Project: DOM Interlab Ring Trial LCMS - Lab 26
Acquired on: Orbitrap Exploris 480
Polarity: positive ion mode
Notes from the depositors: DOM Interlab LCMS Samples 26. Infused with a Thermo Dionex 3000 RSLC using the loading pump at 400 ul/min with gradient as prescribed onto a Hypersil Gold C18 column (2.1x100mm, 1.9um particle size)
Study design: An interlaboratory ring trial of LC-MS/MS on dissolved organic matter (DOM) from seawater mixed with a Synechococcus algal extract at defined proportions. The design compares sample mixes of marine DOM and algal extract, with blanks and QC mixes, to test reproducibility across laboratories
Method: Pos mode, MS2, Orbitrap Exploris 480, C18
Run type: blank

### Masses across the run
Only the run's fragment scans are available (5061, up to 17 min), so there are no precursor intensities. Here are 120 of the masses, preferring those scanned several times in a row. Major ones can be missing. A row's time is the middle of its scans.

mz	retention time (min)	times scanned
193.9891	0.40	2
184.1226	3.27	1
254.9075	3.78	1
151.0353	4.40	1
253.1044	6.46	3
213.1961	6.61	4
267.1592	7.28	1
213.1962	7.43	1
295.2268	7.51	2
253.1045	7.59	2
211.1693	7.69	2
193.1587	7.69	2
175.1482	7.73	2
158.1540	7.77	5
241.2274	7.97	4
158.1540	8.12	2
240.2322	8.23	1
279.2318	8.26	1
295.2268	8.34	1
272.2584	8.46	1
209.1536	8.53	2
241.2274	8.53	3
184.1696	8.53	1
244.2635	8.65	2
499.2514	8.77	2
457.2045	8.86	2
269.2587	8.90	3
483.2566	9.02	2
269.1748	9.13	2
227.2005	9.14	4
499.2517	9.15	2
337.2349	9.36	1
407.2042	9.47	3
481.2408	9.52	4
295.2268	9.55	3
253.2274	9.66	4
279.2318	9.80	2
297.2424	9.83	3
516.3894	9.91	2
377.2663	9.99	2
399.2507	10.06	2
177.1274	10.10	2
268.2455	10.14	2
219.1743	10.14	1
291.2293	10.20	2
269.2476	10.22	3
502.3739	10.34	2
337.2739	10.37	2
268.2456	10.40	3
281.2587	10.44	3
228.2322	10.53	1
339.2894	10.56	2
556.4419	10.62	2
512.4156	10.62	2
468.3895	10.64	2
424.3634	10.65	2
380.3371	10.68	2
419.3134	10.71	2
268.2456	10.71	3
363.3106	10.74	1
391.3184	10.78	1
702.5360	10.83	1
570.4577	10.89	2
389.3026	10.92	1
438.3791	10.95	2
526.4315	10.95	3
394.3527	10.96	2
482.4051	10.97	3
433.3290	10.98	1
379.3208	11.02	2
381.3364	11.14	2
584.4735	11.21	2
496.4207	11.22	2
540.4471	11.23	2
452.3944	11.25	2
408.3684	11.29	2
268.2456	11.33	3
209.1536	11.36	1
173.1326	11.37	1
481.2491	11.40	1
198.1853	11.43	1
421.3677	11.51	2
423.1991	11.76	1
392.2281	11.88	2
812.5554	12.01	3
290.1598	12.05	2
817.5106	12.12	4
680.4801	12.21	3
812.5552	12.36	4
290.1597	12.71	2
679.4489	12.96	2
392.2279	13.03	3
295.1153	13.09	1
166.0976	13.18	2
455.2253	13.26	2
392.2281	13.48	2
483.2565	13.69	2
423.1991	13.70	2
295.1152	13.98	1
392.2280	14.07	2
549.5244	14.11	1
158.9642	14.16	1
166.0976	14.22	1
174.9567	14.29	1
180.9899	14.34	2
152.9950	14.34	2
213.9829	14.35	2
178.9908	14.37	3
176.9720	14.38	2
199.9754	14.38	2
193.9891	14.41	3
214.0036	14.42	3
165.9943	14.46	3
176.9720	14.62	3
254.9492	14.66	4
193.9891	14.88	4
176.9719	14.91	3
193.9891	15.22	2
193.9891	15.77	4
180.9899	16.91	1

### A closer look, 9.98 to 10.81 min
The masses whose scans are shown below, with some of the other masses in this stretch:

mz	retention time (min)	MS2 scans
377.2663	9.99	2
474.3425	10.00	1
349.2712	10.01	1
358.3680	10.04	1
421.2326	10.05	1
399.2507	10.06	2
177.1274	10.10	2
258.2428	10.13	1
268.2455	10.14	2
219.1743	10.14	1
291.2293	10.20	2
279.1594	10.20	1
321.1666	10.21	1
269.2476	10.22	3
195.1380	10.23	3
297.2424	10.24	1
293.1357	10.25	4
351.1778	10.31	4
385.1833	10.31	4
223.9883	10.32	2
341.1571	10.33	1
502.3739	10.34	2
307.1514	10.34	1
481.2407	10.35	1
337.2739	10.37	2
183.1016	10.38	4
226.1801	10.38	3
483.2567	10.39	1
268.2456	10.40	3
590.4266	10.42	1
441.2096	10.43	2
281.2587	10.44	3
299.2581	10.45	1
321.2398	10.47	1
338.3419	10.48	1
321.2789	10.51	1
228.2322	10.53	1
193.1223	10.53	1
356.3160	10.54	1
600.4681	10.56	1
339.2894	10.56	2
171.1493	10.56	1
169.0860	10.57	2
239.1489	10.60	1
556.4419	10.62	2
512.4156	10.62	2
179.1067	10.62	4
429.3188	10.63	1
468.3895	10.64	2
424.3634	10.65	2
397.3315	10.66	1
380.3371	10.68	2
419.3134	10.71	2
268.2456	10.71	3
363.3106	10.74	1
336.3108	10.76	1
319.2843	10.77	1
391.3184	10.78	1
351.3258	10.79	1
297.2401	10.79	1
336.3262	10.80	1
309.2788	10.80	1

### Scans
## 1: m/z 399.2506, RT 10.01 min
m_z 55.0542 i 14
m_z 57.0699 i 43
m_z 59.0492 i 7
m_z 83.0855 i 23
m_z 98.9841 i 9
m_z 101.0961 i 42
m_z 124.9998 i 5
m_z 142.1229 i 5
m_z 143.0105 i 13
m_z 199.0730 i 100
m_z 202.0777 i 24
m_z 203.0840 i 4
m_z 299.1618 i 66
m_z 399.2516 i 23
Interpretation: Tri(butoxyethyl)phosphate, CCCCOCCOP(=O)(OCCOCCCC)OCCOCCCC; C18H39O7P, [M+H]+. No standard was run. (p = 0.96). Class: Organic phosphoric acids and derivatives.
Candidates for C18H39O7P [M+H]+, with the chance of each: Tri(butoxyethyl)phosphate, CCCCOCCOP(=O)(OCCOCCCC)OCCOCCCC, p=96% | other, p=4%
Assigned peaks: 55.0542 = C4H7+ | 57.0699 = C4H9+ from *CCCC | 59.0492 = C3H7O+ | 83.0855 = C6H11+ | 98.9841 = H4O4P+ | 101.0961 = C6H13O+ from *CCOCCCC | 124.9998 = C2H6O4P+ | 143.0105 = C2H8O5P+ | 199.0730 = C6H16O5P+ | 299.1618 = C12H28O6P+ from *OP(=O)(OCCOCCCC)OCCOCCCC | 399.2516 = C18H40O7P+ (precursor)

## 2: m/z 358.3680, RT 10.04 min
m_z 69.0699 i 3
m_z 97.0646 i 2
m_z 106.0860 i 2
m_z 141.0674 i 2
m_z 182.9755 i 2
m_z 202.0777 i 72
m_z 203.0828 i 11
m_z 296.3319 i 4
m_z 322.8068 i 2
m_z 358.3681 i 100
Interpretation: Best ion formula, uncertain: C22H48NO2+.

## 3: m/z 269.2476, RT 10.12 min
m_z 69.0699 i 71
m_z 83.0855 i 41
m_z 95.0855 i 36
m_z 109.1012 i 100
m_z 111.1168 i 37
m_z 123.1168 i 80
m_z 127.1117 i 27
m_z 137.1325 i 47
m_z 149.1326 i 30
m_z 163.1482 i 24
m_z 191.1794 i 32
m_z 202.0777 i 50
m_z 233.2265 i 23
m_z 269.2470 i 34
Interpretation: Likely formula C17H32O2 ([M+H]+, ion C17H33O2+). (p = 0.85).
Candidates for C17H32O2 [M+H]+, with the chance of each: CC(O)CC1C(C)(O)CCC2C(C)(C)CCCC21C, p=16% | other, p=84%
Assigned peaks: 69.0699 = C5H9+ | 83.0855 = C6H11+ (C11H22O2 lost) | 95.0855 = C7H11+ (C10H22O2 lost) | 109.1012 = C8H13+ (C9H20O2 lost) | 111.1168 = C8H15+ (C9H18O2 lost) | 123.1168 = C9H15+ (C8H18O2 lost) | 127.1117 = C8H15O+ (C9H18O lost) | 137.1325 = C10H17+ (C7H16O2 lost) | 191.1794 = C14H23+ | 233.2265 = C17H29+ (2 H2O lost) | 269.2470 = C17H33O2+ (precursor)

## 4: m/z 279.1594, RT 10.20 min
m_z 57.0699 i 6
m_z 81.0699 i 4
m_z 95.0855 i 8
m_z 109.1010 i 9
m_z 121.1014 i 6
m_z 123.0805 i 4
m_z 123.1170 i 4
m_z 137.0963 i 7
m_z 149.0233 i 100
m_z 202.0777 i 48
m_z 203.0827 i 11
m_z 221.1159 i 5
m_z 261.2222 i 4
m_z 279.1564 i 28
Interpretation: Likely formula C16H22O4 ([M+H]+, ion C16H23O4+). (p = 1.00).
Assigned peaks: 57.0699 = C4H9+ | 81.0699 = C6H9+ (C10H14O4 lost) | 95.0855 = C7H11+ (C9H12O4 lost) | 109.1010 = C8H13+ (C8H10O4 lost) | 121.1014 = C9H13+ (C7H10O4 lost) | 123.1170 = C9H15+ (C7H8O4 lost) | 137.0963 = C9H13O+ (C7H10O3 lost) | 149.0233 = C8H5O3+ (C8H18O lost) | 279.1564 = C16H23O4+ (precursor)

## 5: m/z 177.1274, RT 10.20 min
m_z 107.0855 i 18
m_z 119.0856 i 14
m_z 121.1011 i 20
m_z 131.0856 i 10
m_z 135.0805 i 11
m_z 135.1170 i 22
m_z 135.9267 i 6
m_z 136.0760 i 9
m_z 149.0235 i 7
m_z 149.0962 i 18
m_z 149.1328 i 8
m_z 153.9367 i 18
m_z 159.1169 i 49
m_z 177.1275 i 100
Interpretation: The ion is C12H17O+. (p = 1.00).
Assigned peaks: 107.0855 = C8H11+ (C4H6O lost) | 119.0856 = C9H11+ (C3H6O lost) | 121.1011 = C9H13+ (C3H4O lost) | 131.0856 = C10H11+ (C2H6O lost) | 135.0805 = C9H11O+ (C3H6 lost) | 135.1170 = C10H15+ (C2H2O lost) | 149.0962 = C10H13O+ (C2H4 lost) | 149.1328 = C11H17+ (CO lost) | 159.1169 = C12H15+ (H2O lost) | 177.1275 = C12H17O+ (precursor)

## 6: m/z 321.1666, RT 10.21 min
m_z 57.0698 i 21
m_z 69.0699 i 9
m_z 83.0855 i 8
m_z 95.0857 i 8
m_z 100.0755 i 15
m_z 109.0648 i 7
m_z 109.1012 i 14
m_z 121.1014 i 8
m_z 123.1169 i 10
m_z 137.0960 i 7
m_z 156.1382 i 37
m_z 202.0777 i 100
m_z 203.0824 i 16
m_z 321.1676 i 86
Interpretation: By mass alone: 156.1382 C9H18NO+, 137.0960 C9H13O+, 123.1169 C9H15+, 121.1014 C9H13+, 109.1012 C8H13+, 109.0648 C7H9O+, 100.0755 C5H10NO+, 95.0857 C7H11+, 83.0855 C6H11+, 69.0699 C5H9+, 57.0698 C4H9+.

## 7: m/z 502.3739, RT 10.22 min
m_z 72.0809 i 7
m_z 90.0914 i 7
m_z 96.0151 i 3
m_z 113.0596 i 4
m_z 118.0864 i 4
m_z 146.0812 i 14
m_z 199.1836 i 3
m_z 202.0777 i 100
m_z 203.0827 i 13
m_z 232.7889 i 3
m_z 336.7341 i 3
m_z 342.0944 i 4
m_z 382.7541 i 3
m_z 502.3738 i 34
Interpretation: By mass alone: 146.0812 C6H12NO3+, 90.0914 C4H12NO+, 72.0809 C4H10N+.

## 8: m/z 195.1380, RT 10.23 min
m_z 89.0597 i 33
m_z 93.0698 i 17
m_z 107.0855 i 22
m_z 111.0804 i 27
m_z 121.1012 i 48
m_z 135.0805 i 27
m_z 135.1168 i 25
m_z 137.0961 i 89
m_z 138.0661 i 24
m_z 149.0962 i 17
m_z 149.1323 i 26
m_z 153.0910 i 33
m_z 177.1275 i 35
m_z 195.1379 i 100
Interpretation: Likely formula C12H18O2 ([M+H]+, ion C12H19O2+). (p = 0.87).
Assigned peaks: 93.0698 = C7H9+ (C5H10O2 lost) | 107.0855 = C8H11+ (C4H8O2 lost) | 111.0804 = C7H11O+ (C5H8O lost) | 121.1012 = C9H13+ (C3H6O2 lost) | 135.0805 = C9H11O+ (C3H8O lost) | 135.1168 = C10H15+ (C2H4O2 lost) | 137.0961 = C9H13O+ (C3H6O lost) | 149.0962 = C10H13O+ (C2H6O lost) | 149.1323 = C11H17+ (CH2O2 lost) | 153.0910 = C9H13O2+ (C3H6 lost) | 177.1275 = C12H17O+ (H2O lost) | 195.1379 = C12H19O2+ (precursor)

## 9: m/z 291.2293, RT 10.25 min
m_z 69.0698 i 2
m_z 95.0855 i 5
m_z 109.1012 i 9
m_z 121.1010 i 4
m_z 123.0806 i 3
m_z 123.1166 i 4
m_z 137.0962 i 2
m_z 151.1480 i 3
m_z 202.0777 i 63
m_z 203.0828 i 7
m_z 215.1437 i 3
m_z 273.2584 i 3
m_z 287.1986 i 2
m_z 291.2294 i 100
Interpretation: Appears at about the same time as scan 3, and the two masses fit one molecule, C17H32O2, as [M+H]+ there and [M+Na]+ here. So this ion is probably C17H32NaO2+.

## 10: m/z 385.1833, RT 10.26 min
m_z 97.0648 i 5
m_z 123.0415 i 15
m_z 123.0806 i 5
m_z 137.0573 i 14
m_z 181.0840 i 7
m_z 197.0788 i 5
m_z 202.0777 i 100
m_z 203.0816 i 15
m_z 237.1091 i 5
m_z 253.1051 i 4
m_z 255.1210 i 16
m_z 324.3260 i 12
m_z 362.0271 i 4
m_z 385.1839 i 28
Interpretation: Best ion formula, uncertain: C17H30NaO8+.

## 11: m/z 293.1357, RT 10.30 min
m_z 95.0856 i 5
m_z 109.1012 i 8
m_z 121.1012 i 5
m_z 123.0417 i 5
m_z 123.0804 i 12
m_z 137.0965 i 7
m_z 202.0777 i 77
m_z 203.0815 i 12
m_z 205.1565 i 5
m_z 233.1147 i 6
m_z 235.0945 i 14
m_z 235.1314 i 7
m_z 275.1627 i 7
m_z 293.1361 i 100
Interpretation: Best ion formula, uncertain: C14H22NaO5+. The call may need more than this one scan.

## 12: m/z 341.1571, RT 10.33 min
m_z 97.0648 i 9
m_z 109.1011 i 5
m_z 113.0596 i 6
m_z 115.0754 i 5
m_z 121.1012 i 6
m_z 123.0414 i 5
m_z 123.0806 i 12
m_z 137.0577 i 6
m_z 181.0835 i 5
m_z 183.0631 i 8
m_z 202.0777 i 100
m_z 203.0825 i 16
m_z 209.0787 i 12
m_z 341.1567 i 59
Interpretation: Best ion formula, uncertain: C15H26NaO7+. The call may need more than this one scan.

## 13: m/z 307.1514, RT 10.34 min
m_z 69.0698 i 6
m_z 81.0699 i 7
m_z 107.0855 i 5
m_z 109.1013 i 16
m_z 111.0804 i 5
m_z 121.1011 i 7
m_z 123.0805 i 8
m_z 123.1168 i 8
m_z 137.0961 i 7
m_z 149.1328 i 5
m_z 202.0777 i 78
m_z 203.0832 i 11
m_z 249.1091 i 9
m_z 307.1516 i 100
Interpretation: Best ion formula, uncertain: C15H24NaO5+.

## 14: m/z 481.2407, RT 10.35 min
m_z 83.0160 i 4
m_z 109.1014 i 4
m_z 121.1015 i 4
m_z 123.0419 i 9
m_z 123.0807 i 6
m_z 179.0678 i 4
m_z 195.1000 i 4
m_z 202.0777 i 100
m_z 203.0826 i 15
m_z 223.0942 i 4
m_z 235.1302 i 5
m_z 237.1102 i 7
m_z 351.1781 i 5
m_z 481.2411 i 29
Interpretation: Candidate ion formulas, none certain: C23H38NaO9+, score 0.57. Top candidate: [M+Na]+ of C23H38O9. If C23H38NaO9+: peaks explained: 351.1781 C17H28NaO6+, 237.1102 C11H18NaO4+, 235.1302 C12H20NaO3+, 223.0942 C10H16NaO4+, 179.0678 C8H12NaO3+, 123.0419 C5H8NaO2+.

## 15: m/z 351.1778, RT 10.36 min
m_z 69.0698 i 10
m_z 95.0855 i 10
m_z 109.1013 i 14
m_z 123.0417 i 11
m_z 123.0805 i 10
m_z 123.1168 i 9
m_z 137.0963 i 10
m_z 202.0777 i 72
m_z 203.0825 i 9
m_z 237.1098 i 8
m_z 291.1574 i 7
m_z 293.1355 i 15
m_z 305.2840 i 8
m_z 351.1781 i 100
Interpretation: Best ion formula, uncertain: C17H28NaO6+. (p = 0.51).
Assigned peaks: 69.0698 = C5H9+ | 95.0855 = C7H11+ | 109.1013 = C8H13+ | 123.0417 = C5H8NaO2+ | 123.1168 = C9H15+ | 137.0963 = C9H13O+ | 237.1098 = C11H18NaO4+ (C6H10O2 lost) | 291.1574 = C15H24NaO4+ (C2H4O2 lost) | 293.1355 = C14H22NaO5+ (C3H6O lost) | 351.1781 = C17H28NaO6+ (precursor)

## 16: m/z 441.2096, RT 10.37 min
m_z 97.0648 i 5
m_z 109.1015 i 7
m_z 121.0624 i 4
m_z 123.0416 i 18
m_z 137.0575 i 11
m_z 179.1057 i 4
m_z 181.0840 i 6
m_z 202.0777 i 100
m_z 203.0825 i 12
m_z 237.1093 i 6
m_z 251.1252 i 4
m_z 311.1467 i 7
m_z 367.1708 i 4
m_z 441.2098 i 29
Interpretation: By mass alone: 109.1015 C8H13+. Candidate ion formulas, none certain: C20H34NaO9+, score 0.37.

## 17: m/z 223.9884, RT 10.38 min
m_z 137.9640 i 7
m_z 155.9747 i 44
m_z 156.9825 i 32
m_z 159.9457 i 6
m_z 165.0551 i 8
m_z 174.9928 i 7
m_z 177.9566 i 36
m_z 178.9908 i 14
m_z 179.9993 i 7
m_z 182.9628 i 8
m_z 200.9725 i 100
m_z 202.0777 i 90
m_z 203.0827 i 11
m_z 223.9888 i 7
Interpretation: Likely metal adduct ion. (p = 0.80)

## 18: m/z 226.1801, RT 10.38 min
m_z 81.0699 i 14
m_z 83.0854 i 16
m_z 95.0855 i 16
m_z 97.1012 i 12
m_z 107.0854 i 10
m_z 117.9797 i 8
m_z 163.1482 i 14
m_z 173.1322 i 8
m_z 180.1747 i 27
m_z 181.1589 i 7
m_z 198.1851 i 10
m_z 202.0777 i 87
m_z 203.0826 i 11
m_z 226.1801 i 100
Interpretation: The ion is C13H24NO2+. (p = 0.99).
Assigned peaks: 81.0699 = C6H9+ (C7H15NO2 lost) | 83.0854 = C6H11+ (C7H13NO2 lost) | 95.0855 = C7H11+ (C6H13NO2 lost) | 97.1012 = C7H13+ (C6H11NO2 lost) | 107.0854 = C8H11+ (C5H13NO2 lost) | 163.1482 = C12H19+ (CH5NO2 lost) | 173.1322 = C13H17+ (2 H2O + NH3 lost) | 180.1747 = C12H22N+ (CH2O2 lost) | 181.1589 = C12H21O+ (CH3NO lost) | 198.1851 = C12H24NO+ (CO lost) | 226.1801 = C13H24NO2+ (precursor)

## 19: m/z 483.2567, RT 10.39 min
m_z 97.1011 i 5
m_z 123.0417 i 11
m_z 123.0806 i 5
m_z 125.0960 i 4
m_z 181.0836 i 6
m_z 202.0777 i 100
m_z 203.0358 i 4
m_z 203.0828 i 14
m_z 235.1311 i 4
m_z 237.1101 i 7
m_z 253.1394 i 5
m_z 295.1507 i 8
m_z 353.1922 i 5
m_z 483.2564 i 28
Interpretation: By mass alone: 97.1011 C7H13+.

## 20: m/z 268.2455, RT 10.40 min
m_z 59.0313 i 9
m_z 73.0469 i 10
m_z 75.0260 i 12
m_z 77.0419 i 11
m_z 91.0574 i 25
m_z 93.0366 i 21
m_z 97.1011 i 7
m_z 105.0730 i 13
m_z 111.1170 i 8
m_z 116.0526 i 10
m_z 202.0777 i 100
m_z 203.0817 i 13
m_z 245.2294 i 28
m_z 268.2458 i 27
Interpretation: Not annotated.

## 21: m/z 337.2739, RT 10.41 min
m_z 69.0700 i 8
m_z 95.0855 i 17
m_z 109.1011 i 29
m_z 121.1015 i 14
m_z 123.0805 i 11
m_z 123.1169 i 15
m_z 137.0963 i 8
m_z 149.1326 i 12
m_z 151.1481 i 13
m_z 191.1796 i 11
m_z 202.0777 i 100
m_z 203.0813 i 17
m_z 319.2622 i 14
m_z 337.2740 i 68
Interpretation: Likely formula C21H36O3 ([M+H]+, ion C21H37O3+). (p = 0.71).
Assigned peaks: 69.0700 = C5H9+ | 95.0855 = C7H11+ | 109.1011 = C8H13+ | 121.1015 = C9H13+ | 123.1169 = C9H15+ | 137.0963 = C9H13O+ | 149.1326 = C11H17+ (C10H20O3 lost) | 151.1481 = C11H19+ (C10H18O3 lost) | 191.1796 = C14H23+ (C7H14O3 lost) | 319.2622 = C21H35O2+ (H2O lost) | 337.2740 = C21H37O3+ (precursor)

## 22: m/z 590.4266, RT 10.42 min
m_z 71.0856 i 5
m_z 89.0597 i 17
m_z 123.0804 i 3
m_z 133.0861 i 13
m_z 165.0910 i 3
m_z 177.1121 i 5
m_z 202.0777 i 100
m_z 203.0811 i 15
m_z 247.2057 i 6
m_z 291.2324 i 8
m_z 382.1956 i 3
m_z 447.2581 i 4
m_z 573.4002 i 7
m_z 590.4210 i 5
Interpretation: [M+NH4]+ of C31H56O9; a weak lead is CCCCCCCCCc1ccc(OCCOCCOCCOCCOCCOCCOCCOCCO)cc1 or something close to it. (p = 0.52).
Candidates for C31H56O9 [M+NH4]+, with the chance of each: CCCCCCCCCc1ccc(OCCOCCOCCOCCOCCOCCOCCOCCO)cc1, p=34% | CCCCCCC(C)(C)c1ccc(OCCOCCOCCOCCOCCOCCOCCOCCO)cc1, p=4% | other, p=62%
Assigned peaks: 71.0856 = C5H11+ | 247.2057 = C17H27O+ | 291.2324 = C19H31O2+ | 447.2581 = C22H39O9+ (C9H21N lost) | 573.4002 = C31H57O9+ (NH3 lost) | 590.4210 = C31H60NO9+ (precursor)

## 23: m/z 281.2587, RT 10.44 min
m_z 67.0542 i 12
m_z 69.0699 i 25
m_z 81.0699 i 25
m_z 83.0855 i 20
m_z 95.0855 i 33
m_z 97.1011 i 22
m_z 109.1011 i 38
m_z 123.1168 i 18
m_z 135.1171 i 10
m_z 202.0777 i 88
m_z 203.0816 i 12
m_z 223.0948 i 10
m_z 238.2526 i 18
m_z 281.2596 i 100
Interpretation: Likely formula C17H32N2O ([M+H]+, ion C17H33N2O+). A better scan would help confirm this. (p = 0.77).
Assigned peaks: 67.0542 = C5H7+ | 69.0699 = C5H9+ | 81.0699 = C6H9+ | 83.0855 = C6H11+ (C11H22N2O lost) | 95.0855 = C7H11+ (C10H22N2O lost) | 97.1011 = C7H13+ (C10H20N2O lost) | 109.1011 = C8H13+ (C9H20N2O lost) | 123.1168 = C9H15+ (C8H18N2O lost) | 135.1171 = C10H15+ (C7H18N2O lost) | 238.2526 = C16H32N+ (HNCO lost) | 281.2596 = C17H33N2O+ (precursor)

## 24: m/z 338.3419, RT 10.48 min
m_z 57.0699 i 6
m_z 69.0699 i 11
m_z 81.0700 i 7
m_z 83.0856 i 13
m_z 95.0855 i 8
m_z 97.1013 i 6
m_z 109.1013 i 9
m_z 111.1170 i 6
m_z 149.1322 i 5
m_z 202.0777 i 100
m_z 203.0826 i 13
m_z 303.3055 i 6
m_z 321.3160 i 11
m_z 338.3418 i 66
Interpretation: The ion is C22H44NO+. Much of the strong signal is not assigned to this ion.

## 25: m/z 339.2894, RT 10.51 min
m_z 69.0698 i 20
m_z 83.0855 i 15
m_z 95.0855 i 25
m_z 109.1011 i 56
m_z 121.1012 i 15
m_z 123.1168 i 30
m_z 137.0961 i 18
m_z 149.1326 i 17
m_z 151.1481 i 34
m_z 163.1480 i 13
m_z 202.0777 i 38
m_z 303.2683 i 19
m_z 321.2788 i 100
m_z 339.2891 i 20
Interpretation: The ion is C21H39O3+. (p = 0.97).
Assigned peaks: 69.0698 = C5H9+ | 83.0855 = C6H11+ | 95.0855 = C7H11+ | 109.1011 = C8H13+ | 121.1012 = C9H13+ | 123.1168 = C9H15+ | 137.0961 = C9H13O+ | 149.1326 = C11H17+ (C10H22O3 lost) | 151.1481 = C11H19+ (C10H20O3 lost) | 163.1480 = C12H19+ (C9H20O3 lost) | 303.2683 = C21H35O+ (2 H2O lost) | 321.2788 = C21H37O2+ (H2O lost) | 339.2891 = C21H39O3+ (precursor)

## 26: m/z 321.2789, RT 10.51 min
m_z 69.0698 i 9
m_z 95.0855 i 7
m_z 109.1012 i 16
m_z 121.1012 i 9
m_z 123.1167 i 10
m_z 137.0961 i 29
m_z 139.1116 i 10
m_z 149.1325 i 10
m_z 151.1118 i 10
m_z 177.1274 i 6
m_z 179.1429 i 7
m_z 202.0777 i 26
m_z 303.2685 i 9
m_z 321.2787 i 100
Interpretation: The ion is C21H37O2+. (p = 0.98).
Assigned peaks: 69.0698 = C5H9+ | 95.0855 = C7H11+ | 109.1012 = C8H13+ | 121.1012 = C9H13+ | 123.1167 = C9H15+ (C12H22O2 lost) | 137.0961 = C9H13O+ (C12H24O lost) | 139.1116 = C9H15O+ (C12H22O lost) | 149.1325 = C11H17+ (C10H20O2 lost) | 151.1118 = C10H15O+ (C11H22O lost) | 177.1274 = C12H17O+ (C9H20O lost) | 179.1429 = C12H19O+ (C9H18O lost) | 303.2685 = C21H35O+ (H2O lost) | 321.2787 = C21H37O2+ (precursor)

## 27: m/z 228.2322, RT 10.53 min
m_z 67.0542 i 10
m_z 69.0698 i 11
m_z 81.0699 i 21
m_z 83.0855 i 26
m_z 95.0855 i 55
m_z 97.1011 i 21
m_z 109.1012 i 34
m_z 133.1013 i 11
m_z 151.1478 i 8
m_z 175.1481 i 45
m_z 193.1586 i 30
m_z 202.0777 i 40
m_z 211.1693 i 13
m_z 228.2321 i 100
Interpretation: The ion is C14H30NO+. (p = 0.97).
Assigned peaks: 67.0542 = C5H7+ | 69.0698 = C5H9+ (C9H21NO lost) | 81.0699 = C6H9+ | 83.0855 = C6H11+ (C8H19NO lost) | 95.0855 = C7H11+ | 97.1011 = C7H13+ (C7H17NO lost) | 109.1012 = C8H13+ | 151.1478 = C11H19+ | 228.2321 = C14H30NO+ (precursor)

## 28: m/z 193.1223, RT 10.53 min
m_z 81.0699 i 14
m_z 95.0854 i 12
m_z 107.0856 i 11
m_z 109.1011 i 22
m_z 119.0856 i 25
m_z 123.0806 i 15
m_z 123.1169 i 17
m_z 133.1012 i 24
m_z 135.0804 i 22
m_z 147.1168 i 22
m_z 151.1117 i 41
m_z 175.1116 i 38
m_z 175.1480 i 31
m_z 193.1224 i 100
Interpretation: The ion is C12H17O2+. (p = 1.00).
Assigned peaks: 81.0699 = C6H9+ (C6H8O2 lost) | 95.0854 = C7H11+ (C5H6O2 lost) | 107.0856 = C8H11+ (C4H6O2 lost) | 109.1011 = C8H13+ (C4H4O2 lost) | 119.0856 = C9H11+ (C3H6O2 lost) | 123.1169 = C9H15+ (C3H2O2 lost) | 133.1012 = C10H13+ (C2H4O2 lost) | 135.0804 = C9H11O+ (C3H6O lost) | 147.1168 = C11H15+ (CH2O2 lost) | 151.1117 = C10H15O+ (C2H2O lost) | 175.1116 = C12H15O+ (H2O lost) | 193.1224 = C12H17O2+ (precursor)

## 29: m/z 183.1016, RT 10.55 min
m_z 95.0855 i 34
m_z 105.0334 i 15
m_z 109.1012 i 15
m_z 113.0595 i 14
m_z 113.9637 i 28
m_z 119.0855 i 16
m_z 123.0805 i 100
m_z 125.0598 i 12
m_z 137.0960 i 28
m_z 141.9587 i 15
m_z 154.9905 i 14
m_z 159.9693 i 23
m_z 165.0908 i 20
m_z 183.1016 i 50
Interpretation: Likely formula C10H14O3 ([M+H]+, ion C10H15O3+). (p = 0.84).
Assigned peaks: 95.0855 = C7H11+ (C3H4O3 lost) | 105.0334 = C7H5O+ | 109.1012 = C8H13+ (C2H2O3 lost) | 113.0595 = C6H9O2+ (C4H6O lost) | 119.0855 = C9H11+ (CH2O2 + H2O lost) | 125.0598 = C7H9O2+ (C3H6O lost) | 137.0960 = C9H13O+ (CH2O2 lost) | 165.0908 = C10H13O2+ (H2O lost) | 183.1016 = C10H15O3+ (precursor)

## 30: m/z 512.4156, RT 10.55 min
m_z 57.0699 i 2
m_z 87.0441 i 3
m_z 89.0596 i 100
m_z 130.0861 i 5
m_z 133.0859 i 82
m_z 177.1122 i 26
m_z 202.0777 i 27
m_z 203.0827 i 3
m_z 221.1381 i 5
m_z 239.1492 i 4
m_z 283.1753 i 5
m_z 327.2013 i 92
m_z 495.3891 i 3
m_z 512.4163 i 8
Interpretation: Likely formula C26H54O8 ([M+NH4]+, ion C26H58NO8+). (p = 0.95).
Assigned peaks: 89.0596 = C4H9O2+ | 133.0859 = C6H13O3+ | 177.1122 = C8H17O4+ | 221.1381 = C10H21O5+ | 239.1492 = C10H23O6+ | 283.1753 = C12H27O7+ | 327.2013 = C14H31O8+ (C12H27N lost) | 512.4163 = C26H58NO8+ (precursor)

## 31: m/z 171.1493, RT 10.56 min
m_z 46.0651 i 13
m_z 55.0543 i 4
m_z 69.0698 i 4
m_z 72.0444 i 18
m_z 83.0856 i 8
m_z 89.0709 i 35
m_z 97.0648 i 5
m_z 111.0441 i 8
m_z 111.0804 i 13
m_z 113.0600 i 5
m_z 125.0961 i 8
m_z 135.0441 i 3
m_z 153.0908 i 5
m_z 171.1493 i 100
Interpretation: Likely formula C9H18N2O ([M+H]+, ion C9H19N2O+). (p = 0.95).
Candidates for C9H18N2O [M+H]+, with the chance of each: 3-Cyclohexyl-1,1-dimethylurea, CN(C)C(=O)NC1CCCCC1, p=43% | other, p=57%
Assigned peaks: 46.0651 = C2H8N+ (C7H11NO lost) | 55.0543 = C4H7+ (C5H12N2O lost) | 69.0698 = C5H9+ (C4H10N2O lost) | 72.0444 = C3H6NO+ (C6H13N lost) | 83.0856 = C6H11+ (C3H8N2O lost) | 89.0709 = C3H9N2O+ (C6H10 lost) | 97.0648 = C6H9O+ (C3H10N2 lost) | 111.0804 = C7H11O+ (C2H8N2 lost) | 125.0961 = C8H13O+ (CH6N2 lost) | 171.1493 = C9H19N2O+ (precursor)

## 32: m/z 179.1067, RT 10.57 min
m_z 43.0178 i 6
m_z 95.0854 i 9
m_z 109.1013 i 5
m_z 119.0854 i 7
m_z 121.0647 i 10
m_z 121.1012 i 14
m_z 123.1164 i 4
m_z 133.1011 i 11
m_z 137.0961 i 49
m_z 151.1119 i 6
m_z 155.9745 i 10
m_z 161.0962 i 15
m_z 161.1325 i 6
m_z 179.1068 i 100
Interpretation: The ion is C11H15O2+. (p = 1.00).
Assigned peaks: 43.0178 = C2H3O+ (C9H12O lost) | 95.0854 = C7H11+ (C4H4O2 lost) | 109.1013 = C8H13+ (C3H2O2 lost) | 119.0854 = C9H11+ (C2H4O2 lost) | 121.0647 = C8H9O+ (C3H6O lost) | 121.1012 = C9H13+ (C2H2O2 lost) | 123.1164 = C9H15+ (C2O2 lost) | 133.1011 = C10H13+ (CH2O2 lost) | 137.0961 = C9H13O+ (C2H2O lost) | 151.1119 = C10H15O+ (CO lost) | 161.0962 = C11H13O+ (H2O lost) | 179.1068 = C11H15O2+ (precursor)

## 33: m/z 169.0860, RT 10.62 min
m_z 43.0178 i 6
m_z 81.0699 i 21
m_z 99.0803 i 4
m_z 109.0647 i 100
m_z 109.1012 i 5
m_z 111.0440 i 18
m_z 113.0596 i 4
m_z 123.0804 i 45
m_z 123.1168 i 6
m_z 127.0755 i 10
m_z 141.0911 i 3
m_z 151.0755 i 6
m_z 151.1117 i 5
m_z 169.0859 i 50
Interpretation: The ion is C9H13O3+. (p = 1.00).
Candidates for C9H12O3 [M+H]+, with the chance of each: 3-methyl-2-(3-oxobutyl)-2H-furan-5-one, CC(=O)CCC1OC(=O)C=C1C, p=9% | Epoxyoxophorone, CC1(C)CC(=O)C2OC2(C)C1=O, p=4% | 2-(3-oxobutyl)cyclopentane-1,3-dione, CC(=O)CCC1C(=O)CCC1=O, p=3% | CC(=O)CCC1=C(C)COC1=O (in silico), p=3% | other, p=81%
Assigned peaks: 43.0178 = C2H3O+ (C7H10O2 lost) | 81.0699 = C6H9+ (C3H4O3 lost) | 109.0647 = C7H9O+ (C2H4O2 lost) | 111.0440 = C6H7O2+ (C3H6O lost) | 127.0755 = C7H11O2+ (C2H2O lost) | 151.0755 = C9H11O2+ (H2O lost) | 169.0859 = C9H13O3+ (precursor)

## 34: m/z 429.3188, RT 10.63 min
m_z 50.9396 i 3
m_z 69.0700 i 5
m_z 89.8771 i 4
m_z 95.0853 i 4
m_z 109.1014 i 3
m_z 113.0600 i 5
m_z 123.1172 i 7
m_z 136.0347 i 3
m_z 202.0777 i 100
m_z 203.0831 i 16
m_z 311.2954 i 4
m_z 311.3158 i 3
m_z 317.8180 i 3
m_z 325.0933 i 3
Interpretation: Best ion formula, uncertain: C22H46NaO6+. This ion alone may not settle the call.

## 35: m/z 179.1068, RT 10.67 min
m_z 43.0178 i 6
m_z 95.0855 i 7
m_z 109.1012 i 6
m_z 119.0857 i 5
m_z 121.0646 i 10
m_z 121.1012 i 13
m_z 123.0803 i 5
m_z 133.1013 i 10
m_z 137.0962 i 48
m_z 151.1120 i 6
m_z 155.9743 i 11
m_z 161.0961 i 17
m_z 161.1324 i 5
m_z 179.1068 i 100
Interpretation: The ion is C11H15O2+. (p = 1.00).
Assigned peaks: 43.0178 = C2H3O+ (C9H12O lost) | 95.0855 = C7H11+ (C4H4O2 lost) | 109.1012 = C8H13+ (C3H2O2 lost) | 119.0857 = C9H11+ (C2H4O2 lost) | 121.0646 = C8H9O+ (C3H6O lost) | 121.1012 = C9H13+ (C2H2O2 lost) | 133.1013 = C10H13+ (CH2O2 lost) | 137.0962 = C9H13O+ (C2H2O lost) | 151.1120 = C10H15O+ (CO lost) | 161.0961 = C11H13O+ (H2O lost) | 179.1068 = C11H15O2+ (precursor)

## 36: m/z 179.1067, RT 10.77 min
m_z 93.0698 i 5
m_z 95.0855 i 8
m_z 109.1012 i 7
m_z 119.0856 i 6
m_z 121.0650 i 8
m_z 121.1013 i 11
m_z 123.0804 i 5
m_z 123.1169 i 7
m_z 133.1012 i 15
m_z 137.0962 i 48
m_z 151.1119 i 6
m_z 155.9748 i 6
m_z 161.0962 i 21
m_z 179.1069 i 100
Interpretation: The ion is C11H15O2+. (p = 1.00).
Assigned peaks: 93.0698 = C7H9+ (C4H6O2 lost) | 95.0855 = C7H11+ (C4H4O2 lost) | 109.1012 = C8H13+ (C3H2O2 lost) | 119.0856 = C9H11+ (C2H4O2 lost) | 121.0650 = C8H9O+ (C3H6O lost) | 121.1013 = C9H13+ (C2H2O2 lost) | 123.1169 = C9H15+ (C2O2 lost) | 133.1012 = C10H13+ (CH2O2 lost) | 137.0962 = C9H13O+ (C2H2O lost) | 151.1119 = C10H15O+ (CO lost) | 161.0962 = C11H13O+ (H2O lost) | 179.1069 = C11H15O2+ (precursor)

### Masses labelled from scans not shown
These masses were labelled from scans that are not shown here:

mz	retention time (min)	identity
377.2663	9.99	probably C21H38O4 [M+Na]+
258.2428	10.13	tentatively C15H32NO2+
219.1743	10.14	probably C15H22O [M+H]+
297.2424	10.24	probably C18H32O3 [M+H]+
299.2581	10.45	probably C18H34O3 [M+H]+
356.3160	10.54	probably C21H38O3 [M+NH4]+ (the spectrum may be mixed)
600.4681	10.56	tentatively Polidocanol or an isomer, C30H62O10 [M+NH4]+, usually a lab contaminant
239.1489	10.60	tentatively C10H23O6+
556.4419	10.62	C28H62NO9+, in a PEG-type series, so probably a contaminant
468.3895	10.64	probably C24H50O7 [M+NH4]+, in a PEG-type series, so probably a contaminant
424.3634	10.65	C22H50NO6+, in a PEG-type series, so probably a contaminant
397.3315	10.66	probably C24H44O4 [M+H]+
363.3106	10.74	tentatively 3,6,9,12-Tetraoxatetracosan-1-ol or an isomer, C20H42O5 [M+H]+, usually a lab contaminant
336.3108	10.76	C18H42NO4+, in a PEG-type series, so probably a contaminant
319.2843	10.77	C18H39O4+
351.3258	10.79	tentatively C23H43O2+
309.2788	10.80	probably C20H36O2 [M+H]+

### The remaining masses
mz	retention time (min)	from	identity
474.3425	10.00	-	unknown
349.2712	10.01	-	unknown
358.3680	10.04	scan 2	tentatively C22H48NO2+
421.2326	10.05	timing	probably [M+Na]+ of the molecule that gives 399.2507 (Tri(butoxyethyl)phosphate), usually a lab contaminant
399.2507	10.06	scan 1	Tri(butoxyethyl)phosphate, C18H39O7P [M+H]+, usually a lab contaminant
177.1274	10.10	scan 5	C12H17O+
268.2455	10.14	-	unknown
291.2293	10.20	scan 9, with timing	probably [M+Na]+ of the molecule that gives 269.2476 (C17H32O2)
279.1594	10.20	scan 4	probably C16H22O4 [M+H]+
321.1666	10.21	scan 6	unknown
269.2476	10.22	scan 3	probably C17H32O2 [M+H]+
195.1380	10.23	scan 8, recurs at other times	probably C12H18O2 [M+H]+ (perhaps background, or a peak's tail)
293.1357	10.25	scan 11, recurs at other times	tentatively C14H22NaO5+ (perhaps background, or a peak's tail)
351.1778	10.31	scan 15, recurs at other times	tentatively C17H28NaO6+ (perhaps background, or a peak's tail)
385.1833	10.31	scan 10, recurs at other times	tentatively C17H30NaO8+ (perhaps background, or a peak's tail)
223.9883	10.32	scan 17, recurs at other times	probably a metal adduct ion (perhaps background, or a peak's tail)
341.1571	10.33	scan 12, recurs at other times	tentatively C15H26NaO7+ (perhaps background, or a peak's tail)
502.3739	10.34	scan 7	unknown
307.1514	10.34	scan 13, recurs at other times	tentatively C15H24NaO5+ (perhaps background, or a peak's tail)
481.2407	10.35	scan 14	unknown
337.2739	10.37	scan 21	probably C21H36O3 [M+H]+
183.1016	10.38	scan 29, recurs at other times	probably C10H14O3 [M+H]+ (perhaps background, or a peak's tail)
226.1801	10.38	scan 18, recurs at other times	C13H24NO2+ (perhaps background, or a peak's tail)
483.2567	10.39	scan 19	unknown
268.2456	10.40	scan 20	unknown
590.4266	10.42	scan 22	tentatively CCCCCCCCCc1ccc(OCCOCCOCCOCCOCCOCCOCCOCCO)cc1 or an isomer, C31H56O9 [M+NH4]+, usually a lab contaminant
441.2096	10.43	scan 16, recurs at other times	unknown (perhaps background, or a peak's tail)
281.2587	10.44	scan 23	probably C17H32N2O [M+H]+
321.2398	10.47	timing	probably [M+Na]+ of the molecule that gives 299.2581 (C18H34O3)
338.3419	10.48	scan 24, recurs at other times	probably C22H44NO+ (the spectrum may be mixed) (perhaps background, or a peak's tail)
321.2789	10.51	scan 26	C21H37O2+
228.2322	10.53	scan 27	C14H30NO+
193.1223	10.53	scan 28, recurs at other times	C12H17O2+ (perhaps background, or a peak's tail)
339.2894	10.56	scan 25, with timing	probably [M+H]+ of the molecule that gives 356.3160 (C21H38O3)
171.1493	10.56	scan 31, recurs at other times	probably C9H18N2O [M+H]+ (perhaps background, or a peak's tail)
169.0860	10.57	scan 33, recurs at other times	C9H13O3+ (perhaps background, or a peak's tail)
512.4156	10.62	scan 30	probably C26H54O8 [M+NH4]+, in a PEG-type series, so probably a contaminant
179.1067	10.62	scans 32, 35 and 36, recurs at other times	C11H15O2+ (perhaps background, or a peak's tail)
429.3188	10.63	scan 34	tentatively C22H46NaO6+
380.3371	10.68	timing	probably [M+NH4]+ of the molecule that gives 363.3106 (tentatively 3,6,9,12-Tetraoxatetracosan-1-ol or an isomer), usually a lab contaminant
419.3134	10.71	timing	probably [M+Na]+ of the molecule that gives 397.3315 (C24H44O4)
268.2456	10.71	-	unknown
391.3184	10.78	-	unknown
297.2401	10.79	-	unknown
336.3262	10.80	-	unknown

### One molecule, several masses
- At 10.06 min, 2 masses probably come from one molecule, Tri(butoxyethyl)phosphate (C18H39O7P), usually a lab contaminant: 399.2507 [M+H]+ and 421.2326 [M+Na]+.
- At 10.22 min, 2 masses probably come from one molecule, C17H32O2: 269.2476 [M+H]+ and 291.2293 [M+Na]+.
- At 10.45 min, 2 masses probably come from one molecule, C18H34O3: 299.2581 [M+H]+ and 321.2398 [M+Na]+.
- At 10.54 min, 2 masses probably come from one molecule, C21H38O3: 356.3160 [M+NH4]+ and 339.2894 [M+H]+.
- At 10.66 min, 2 masses probably come from one molecule, C24H44O4: 397.3315 [M+H]+ and 419.3134 [M+Na]+.
- At 10.74 min, 2 masses probably come from one molecule, tentatively 3,6,9,12-Tetraoxatetracosan-1-ol or an isomer (C20H42O5), usually a lab contaminant: 363.3106 [M+H]+ and 380.3371 [M+NH4]+.